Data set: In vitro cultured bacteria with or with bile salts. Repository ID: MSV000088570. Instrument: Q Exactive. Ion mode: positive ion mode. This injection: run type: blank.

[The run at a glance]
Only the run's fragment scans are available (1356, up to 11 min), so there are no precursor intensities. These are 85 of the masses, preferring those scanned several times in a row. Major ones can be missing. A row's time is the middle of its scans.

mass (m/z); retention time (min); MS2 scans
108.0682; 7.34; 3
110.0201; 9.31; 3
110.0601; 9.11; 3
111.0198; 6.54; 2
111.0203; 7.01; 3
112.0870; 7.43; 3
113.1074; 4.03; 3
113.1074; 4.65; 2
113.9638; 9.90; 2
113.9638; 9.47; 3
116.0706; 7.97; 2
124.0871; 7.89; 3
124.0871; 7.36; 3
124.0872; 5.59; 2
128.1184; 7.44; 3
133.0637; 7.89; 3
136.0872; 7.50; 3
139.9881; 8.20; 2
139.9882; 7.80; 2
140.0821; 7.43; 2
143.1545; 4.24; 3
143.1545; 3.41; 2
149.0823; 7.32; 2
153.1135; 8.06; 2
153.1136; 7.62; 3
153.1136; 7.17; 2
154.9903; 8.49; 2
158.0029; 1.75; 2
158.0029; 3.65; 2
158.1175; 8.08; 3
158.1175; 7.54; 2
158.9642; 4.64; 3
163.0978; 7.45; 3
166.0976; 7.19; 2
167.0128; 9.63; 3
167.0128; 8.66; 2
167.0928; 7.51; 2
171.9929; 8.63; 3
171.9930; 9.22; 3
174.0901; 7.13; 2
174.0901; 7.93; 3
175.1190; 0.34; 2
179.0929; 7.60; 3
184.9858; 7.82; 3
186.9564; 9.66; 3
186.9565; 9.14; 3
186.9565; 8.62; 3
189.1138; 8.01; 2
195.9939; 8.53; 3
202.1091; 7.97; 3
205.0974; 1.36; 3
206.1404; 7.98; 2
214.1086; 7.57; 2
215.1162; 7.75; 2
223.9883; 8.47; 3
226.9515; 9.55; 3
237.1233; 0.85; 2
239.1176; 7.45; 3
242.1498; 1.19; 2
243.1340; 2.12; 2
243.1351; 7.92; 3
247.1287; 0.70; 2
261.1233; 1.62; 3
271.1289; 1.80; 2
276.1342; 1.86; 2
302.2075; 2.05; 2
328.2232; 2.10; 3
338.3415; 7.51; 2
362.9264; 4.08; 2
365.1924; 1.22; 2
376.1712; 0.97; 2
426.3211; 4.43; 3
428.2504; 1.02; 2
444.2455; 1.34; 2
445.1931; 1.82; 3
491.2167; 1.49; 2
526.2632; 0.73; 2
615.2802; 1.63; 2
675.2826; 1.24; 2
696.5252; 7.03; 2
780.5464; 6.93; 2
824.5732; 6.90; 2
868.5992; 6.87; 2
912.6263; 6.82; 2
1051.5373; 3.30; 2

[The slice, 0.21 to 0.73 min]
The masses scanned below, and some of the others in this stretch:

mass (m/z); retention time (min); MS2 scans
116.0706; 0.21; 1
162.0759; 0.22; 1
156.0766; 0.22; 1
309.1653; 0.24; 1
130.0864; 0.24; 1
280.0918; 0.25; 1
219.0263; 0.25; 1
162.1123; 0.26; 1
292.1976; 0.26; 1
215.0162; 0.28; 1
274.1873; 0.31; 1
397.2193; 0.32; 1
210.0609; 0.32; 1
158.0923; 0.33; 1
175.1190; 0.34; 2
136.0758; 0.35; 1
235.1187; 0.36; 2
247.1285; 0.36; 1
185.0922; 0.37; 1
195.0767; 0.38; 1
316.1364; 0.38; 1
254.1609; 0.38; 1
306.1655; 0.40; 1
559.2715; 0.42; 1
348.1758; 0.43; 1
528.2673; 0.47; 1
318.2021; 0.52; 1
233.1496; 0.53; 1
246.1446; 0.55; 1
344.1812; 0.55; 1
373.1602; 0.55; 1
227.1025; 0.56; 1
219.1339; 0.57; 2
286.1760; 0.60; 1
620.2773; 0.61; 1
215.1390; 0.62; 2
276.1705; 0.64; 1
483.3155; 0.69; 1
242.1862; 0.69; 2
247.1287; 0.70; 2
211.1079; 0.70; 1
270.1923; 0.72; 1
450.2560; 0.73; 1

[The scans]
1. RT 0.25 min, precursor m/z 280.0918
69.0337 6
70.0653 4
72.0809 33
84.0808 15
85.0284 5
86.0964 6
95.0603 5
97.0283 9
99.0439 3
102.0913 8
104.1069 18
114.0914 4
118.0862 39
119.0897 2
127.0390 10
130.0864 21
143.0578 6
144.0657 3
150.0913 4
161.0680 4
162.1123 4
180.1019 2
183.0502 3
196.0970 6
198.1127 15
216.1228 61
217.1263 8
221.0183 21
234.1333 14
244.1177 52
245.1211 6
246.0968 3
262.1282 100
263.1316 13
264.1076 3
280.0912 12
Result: Losses from the precursor: C3H9N to 221.0183. The ion is C8H20NNaO6P+. A better scan would help confirm this. Much of the strong signal is not assigned to this ion.

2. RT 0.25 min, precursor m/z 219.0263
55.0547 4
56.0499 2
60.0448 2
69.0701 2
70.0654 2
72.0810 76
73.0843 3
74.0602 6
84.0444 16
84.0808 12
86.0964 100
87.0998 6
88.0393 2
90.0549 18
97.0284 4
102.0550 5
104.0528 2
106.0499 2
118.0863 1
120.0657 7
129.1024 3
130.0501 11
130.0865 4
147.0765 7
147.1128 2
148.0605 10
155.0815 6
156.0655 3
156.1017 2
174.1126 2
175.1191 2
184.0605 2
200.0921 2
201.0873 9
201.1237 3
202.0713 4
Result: Small ions: 130.0501 C5H8NO3+, 102.0550 C4H8NO2+, 90.0549 C3H8NO2+, 84.0444 C4H6NO+, 74.0602 C3H8NO+. Commonly read as 84.0444 (glutamate or glutamine fragment), though other structures fit.

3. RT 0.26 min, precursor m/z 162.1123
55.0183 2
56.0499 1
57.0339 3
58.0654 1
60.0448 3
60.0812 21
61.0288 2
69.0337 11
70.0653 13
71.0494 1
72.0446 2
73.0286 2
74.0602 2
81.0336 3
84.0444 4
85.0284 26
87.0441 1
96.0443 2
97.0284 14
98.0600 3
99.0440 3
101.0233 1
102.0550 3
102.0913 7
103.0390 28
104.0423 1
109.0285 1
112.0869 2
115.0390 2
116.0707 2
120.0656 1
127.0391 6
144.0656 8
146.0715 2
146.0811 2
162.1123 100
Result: Losses from the precursor: C3H9N to 103.0390, C2H4O2 to 102.0913. The ion is C7H16NO3+. A better scan would help confirm this. Estimated probability 0.98.

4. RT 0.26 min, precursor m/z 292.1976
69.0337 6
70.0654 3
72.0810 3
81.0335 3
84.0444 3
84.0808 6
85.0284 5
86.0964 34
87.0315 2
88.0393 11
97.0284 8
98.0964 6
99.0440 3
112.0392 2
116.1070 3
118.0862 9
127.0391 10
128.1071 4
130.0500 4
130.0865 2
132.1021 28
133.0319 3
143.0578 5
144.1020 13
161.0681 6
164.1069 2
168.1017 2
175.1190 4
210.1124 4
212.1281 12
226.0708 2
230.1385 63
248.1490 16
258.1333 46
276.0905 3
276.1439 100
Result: Ion formula probably C11H26N5O4+. Another ion of the same compound would help confirm this.

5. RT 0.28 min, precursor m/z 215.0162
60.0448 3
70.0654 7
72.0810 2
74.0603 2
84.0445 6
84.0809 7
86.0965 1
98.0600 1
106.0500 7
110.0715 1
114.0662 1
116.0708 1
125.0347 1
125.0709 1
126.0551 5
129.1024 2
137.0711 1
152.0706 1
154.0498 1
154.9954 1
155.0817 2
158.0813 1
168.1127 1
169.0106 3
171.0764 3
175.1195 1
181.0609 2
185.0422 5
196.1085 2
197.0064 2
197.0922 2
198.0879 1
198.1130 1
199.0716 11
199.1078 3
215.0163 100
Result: Losses from the precursor: H2O to 197.0064, CH2O2 to 169.0106.

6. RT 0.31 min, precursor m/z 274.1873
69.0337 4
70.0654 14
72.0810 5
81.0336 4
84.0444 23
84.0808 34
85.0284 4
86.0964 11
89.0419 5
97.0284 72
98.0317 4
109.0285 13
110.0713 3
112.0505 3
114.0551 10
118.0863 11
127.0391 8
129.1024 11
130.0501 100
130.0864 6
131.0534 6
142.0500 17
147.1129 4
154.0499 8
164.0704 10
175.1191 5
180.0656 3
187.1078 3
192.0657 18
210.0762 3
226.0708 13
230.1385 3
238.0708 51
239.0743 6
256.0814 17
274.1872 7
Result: Ion C11H24N5O3+, likely [M+H]+ of C11H23N5O3; structure open. A better scan would help confirm this. Estimated probability 0.91.

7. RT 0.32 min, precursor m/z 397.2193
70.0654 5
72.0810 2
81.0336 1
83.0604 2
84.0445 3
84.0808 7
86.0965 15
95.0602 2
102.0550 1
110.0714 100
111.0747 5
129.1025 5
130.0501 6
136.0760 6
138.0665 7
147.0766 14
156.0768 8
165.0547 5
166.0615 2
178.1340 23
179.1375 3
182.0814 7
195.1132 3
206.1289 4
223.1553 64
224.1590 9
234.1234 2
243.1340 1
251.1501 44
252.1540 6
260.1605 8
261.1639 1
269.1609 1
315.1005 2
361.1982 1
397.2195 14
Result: Tentatively CC(C)CC(NC(=O)C(N)Cc1cnc[nH]1)C(=O)NC(CCC(N)=O)C(=O)O or a related isomer (C17H28N6O5, [M+H]+). Estimated probability 0.51.
Candidates for C17H28N6O5 [M+H]+, with the chance of each:
  0.06 CC(C)CC(NC(=O)C(N)Cc1cnc[nH]1)C(=O)NC(CCC(N)=O)C(=O)O
  0.04 CCC(C)C(NC(=O)C(N)Cc1cnc[nH]1)C(=O)NC(CCC(N)=O)C(=O)O
  0.90 none of these

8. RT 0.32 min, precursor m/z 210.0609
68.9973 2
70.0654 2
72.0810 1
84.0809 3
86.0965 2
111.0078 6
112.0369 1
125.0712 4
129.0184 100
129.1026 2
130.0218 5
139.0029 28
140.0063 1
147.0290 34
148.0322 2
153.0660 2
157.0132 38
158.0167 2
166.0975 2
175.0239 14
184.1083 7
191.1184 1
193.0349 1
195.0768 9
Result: Assigned product ions: 157.0132 C6H5O5+, 129.0184 C5H5O4+. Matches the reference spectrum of Citric acid. Formula C6H8O7, ion [M+NH4]+, structure O=C(O)CC(O)(CC(=O)O)C(=O)O.

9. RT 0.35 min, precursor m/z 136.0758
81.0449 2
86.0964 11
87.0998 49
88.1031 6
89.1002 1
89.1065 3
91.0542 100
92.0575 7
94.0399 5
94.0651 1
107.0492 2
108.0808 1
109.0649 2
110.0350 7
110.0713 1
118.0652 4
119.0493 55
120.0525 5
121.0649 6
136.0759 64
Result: Losses from the precursor: NH3 to 119.0493, CH3NO to 91.0542. The ion is C8H10NO+. A better scan would help confirm this. Estimated probability 0.98.

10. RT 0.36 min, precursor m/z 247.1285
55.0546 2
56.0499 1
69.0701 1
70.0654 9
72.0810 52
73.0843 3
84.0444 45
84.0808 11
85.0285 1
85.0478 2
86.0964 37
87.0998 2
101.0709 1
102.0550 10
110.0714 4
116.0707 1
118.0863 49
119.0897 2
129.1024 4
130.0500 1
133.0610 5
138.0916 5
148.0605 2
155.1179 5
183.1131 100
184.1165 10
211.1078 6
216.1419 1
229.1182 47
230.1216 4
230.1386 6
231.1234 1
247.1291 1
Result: Losses from the precursor: H2O to 229.1182, CH2O2 + H2O to 183.1131, C5H7NO3 to 118.0863. Fragment formulas: 183.1131 C9H15N2O2+, 118.0863 C5H12NO2+, 72.0810 C4H10N+. Tentatively H-glu-val-oh, CC(C)C(NC(=O)C(N)CCC(=O)O)C(=O)O or a related isomer (C10H18N2O5, [M+H]+). Estimated probability 0.65.

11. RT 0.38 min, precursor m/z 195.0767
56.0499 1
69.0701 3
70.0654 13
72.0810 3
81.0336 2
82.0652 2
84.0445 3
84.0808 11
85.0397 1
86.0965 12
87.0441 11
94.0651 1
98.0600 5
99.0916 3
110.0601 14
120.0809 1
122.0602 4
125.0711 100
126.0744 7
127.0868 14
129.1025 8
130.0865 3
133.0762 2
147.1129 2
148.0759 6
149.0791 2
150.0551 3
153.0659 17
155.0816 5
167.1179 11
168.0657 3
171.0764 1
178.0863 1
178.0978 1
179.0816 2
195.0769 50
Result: Losses from the precursor: C2H2O to 153.0659. Tentatively O=C(O)CC1NC(=O)C2CCCN2C1=O or a related isomer (C9H12N2O4, [M+H-H2O]+). A better scan would help confirm this. Estimated probability 0.55.

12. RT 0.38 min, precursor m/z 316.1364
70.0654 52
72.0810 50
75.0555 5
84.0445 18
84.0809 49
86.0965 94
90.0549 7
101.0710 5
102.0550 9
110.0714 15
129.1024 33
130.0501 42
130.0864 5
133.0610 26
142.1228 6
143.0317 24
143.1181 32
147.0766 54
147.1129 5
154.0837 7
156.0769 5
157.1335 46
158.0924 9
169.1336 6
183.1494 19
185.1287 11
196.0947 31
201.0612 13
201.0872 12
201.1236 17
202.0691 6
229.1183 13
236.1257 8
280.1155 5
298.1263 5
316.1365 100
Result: Fragments: 196.0947 C8H15NNaO3+, 130.0501 C5H8NO3+, 86.0965 C5H12N+, 84.0809 C5H10N+, 72.0810 C4H10N+, 70.0654 C4H8N+. Tentatively CC(C)CC(NC(C=O)C(O)C(O)C(O)CO)C(=O)O or a related isomer (C12H23NO7, [M+Na]+). Estimated probability 0.59.
Candidates for C12H23NO7 [M+Na]+, with the chance of each:
  0.32 CC(C)CC(NC(C=O)C(O)C(O)C(O)CO)C(=O)O
  0.06 CCC(C)C(NC(C=O)C(O)C(O)C(O)CO)C(=O)O (in silico)
  0.62 none of these

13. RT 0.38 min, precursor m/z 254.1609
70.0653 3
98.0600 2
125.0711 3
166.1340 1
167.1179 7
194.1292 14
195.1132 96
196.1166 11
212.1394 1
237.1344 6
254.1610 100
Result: Peaks explained: 237.1344 C11H17N4O2+, 195.1132 C10H15N2O2+, 194.1292 C10H16N3O+, 167.1179 C9H15N2O+. Tentatively Verpacamide A, NC(N)=NCCCC1NC(=O)C2CCCN2C1=O or a related isomer (C11H19N5O2, [M+H]+). Estimated probability 0.60. Likely class: Carboxylic acids and derivatives.

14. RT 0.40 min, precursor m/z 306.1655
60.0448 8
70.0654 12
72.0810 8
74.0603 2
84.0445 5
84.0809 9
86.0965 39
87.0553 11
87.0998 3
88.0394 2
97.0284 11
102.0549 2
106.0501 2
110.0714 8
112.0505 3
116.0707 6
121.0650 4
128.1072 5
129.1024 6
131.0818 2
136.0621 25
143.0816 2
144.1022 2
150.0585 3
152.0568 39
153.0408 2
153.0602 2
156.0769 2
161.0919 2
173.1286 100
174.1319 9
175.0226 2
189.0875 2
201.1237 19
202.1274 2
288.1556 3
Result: Fragment formulas: 173.1286 C8H17N2O2+, 86.0965 C5H12N+. Ion C12H24N3O6+, likely [M+H]+ of C12H23N3O6; structure open. Estimated probability 0.93.
Candidates for C12H23N3O6 [M+H]+, with the chance of each:
  0.16 Ser-Leu-Ser, CC(C)CC(NC(=O)C(N)CO)C(=O)NC(CO)C(=O)O
  0.04 Ser-Ile-Ser, CCC(C)C(NC(=O)C(N)CO)C(=O)NC(CO)C(=O)O
  0.80 none of these

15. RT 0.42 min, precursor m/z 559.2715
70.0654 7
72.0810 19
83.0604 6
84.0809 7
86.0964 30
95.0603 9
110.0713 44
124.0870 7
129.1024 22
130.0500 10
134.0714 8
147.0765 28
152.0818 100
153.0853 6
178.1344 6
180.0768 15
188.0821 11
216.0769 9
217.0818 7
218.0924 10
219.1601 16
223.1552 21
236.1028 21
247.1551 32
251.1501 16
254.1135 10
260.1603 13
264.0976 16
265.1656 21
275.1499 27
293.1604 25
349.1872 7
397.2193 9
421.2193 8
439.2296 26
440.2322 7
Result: Assigned ions: 223.1552 C11H19N4O+, 152.0818 C7H10N3O+, 147.0765 C5H11N2O3+, 129.1024 C6H13N2O+, 110.0713 C5H8N3+, 86.0964 C5H12N+. Ion C23H39N6O10+, likely [M+H]+ of C23H38N6O10; structure open. Estimated probability 0.78.

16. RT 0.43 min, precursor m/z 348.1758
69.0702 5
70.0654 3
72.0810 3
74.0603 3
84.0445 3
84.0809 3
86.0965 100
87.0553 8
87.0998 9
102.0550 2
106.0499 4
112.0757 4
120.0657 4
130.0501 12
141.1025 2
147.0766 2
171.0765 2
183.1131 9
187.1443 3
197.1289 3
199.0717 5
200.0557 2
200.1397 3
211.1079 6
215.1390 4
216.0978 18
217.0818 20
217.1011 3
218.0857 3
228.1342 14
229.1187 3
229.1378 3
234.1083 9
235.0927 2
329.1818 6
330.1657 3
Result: Ion C14H26N3O7+, likely [M+H]+ of C14H25N3O7; structure open. A better scan would help confirm this. Estimated probability 0.92.
Candidates for C14H25N3O7 [M+H]+, with the chance of each:
  0.21 Ile-Glu-Ser, CCC(C)C(N)C(=O)NC(CCC(=O)O)C(=O)NC(CO)C(=O)O
  0.04 Leu-Glu-Ser, CC(C)CC(N)C(=O)NC(CCC(=O)O)C(=O)NC(CO)C(=O)O
  0.75 none of these

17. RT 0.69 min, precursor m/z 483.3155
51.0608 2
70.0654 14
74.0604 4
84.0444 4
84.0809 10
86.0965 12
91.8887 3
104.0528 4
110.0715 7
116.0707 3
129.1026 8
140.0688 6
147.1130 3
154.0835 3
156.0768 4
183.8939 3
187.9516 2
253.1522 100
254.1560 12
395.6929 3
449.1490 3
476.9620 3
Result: Assigned product ions: 253.1522 C11H22N2NaO3+, 129.1026 C6H13N2O+, 110.0715 C5H8N3+, 86.0965 C5H12N+, 84.0809 C5H10N+, 70.0654 C4H8N+. Ion formula probably C22H44N4NaO6+. Estimated probability 0.88.

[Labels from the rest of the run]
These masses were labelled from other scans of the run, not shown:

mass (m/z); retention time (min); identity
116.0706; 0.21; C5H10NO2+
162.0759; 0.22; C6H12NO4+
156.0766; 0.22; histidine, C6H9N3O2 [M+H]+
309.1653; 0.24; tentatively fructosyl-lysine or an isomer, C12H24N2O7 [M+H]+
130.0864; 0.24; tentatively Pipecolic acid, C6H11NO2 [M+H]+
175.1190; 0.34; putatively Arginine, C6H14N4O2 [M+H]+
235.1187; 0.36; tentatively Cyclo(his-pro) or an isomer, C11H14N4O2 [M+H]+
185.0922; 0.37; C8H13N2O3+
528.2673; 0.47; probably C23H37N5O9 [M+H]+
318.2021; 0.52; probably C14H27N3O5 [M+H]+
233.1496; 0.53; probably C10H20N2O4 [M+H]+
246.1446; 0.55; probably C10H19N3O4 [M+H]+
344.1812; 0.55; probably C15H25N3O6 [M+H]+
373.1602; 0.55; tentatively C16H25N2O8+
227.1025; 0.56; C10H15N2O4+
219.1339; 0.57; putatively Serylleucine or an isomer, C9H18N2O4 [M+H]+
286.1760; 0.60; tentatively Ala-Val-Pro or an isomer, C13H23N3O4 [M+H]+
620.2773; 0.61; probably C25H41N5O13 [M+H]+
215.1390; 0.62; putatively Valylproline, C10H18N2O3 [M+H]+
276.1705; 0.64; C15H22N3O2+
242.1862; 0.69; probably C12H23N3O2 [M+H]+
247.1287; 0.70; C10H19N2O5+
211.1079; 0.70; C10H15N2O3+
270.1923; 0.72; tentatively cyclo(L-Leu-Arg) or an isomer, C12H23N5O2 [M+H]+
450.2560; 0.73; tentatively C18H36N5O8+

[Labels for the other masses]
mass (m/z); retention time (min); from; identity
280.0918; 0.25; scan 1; probably C8H20NNaO6P+ (the spectrum may be mixed)
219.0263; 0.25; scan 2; no label
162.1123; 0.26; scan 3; probably C7H16NO3+
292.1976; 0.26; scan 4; tentatively C11H26N5O4+
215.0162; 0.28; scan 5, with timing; probably [M+Na]+ of the molecule that gives 210.0609 (putatively Citric acid)
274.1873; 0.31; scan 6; probably C11H23N5O3 [M+H]+
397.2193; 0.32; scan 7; tentatively CC(C)CC(NC(=O)C(N)Cc1cnc[nH]1)C(=O)NC(CCC(N)=O)C(=O)O or an isomer, C17H28N6O5 [M+H]+
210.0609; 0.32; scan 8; putatively Citric acid, C6H8O7 [M+NH4]+
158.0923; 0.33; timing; probably [M+H-NH3]+ of the molecule that gives 175.1190 (putatively Arginine)
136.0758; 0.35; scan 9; probably C8H10NO+
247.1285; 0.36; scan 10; tentatively H-glu-val-oh or an isomer, C10H18N2O5 [M+H]+
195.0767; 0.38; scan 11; tentatively O=C(O)CC1NC(=O)C2CCCN2C1=O or an isomer, C9H12N2O4 [M+H-H2O]+
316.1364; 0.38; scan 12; tentatively CC(C)CC(NC(C=O)C(O)C(O)C(O)CO)C(=O)O or an isomer, C12H23NO7 [M+Na]+
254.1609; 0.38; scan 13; tentatively Verpacamide A or an isomer, C11H19N5O2 [M+H]+
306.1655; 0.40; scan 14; probably C12H23N3O6 [M+H]+
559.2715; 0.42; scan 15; probably C23H38N6O10 [M+H]+
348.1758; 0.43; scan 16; probably C14H25N3O7 [M+H]+
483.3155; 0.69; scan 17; tentatively C22H44N4NaO6+

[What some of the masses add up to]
- At 0.32 min, 2 masses probably come from one molecule, putatively Citric acid (C6H8O7): 210.0609 [M+NH4]+ and 215.0162 [M+Na]+.
- At 0.34 min, 2 masses probably come from one molecule, putatively Arginine (C6H14N4O2): 175.1190 [M+H]+ and 158.0923 [M+H-NH3]+.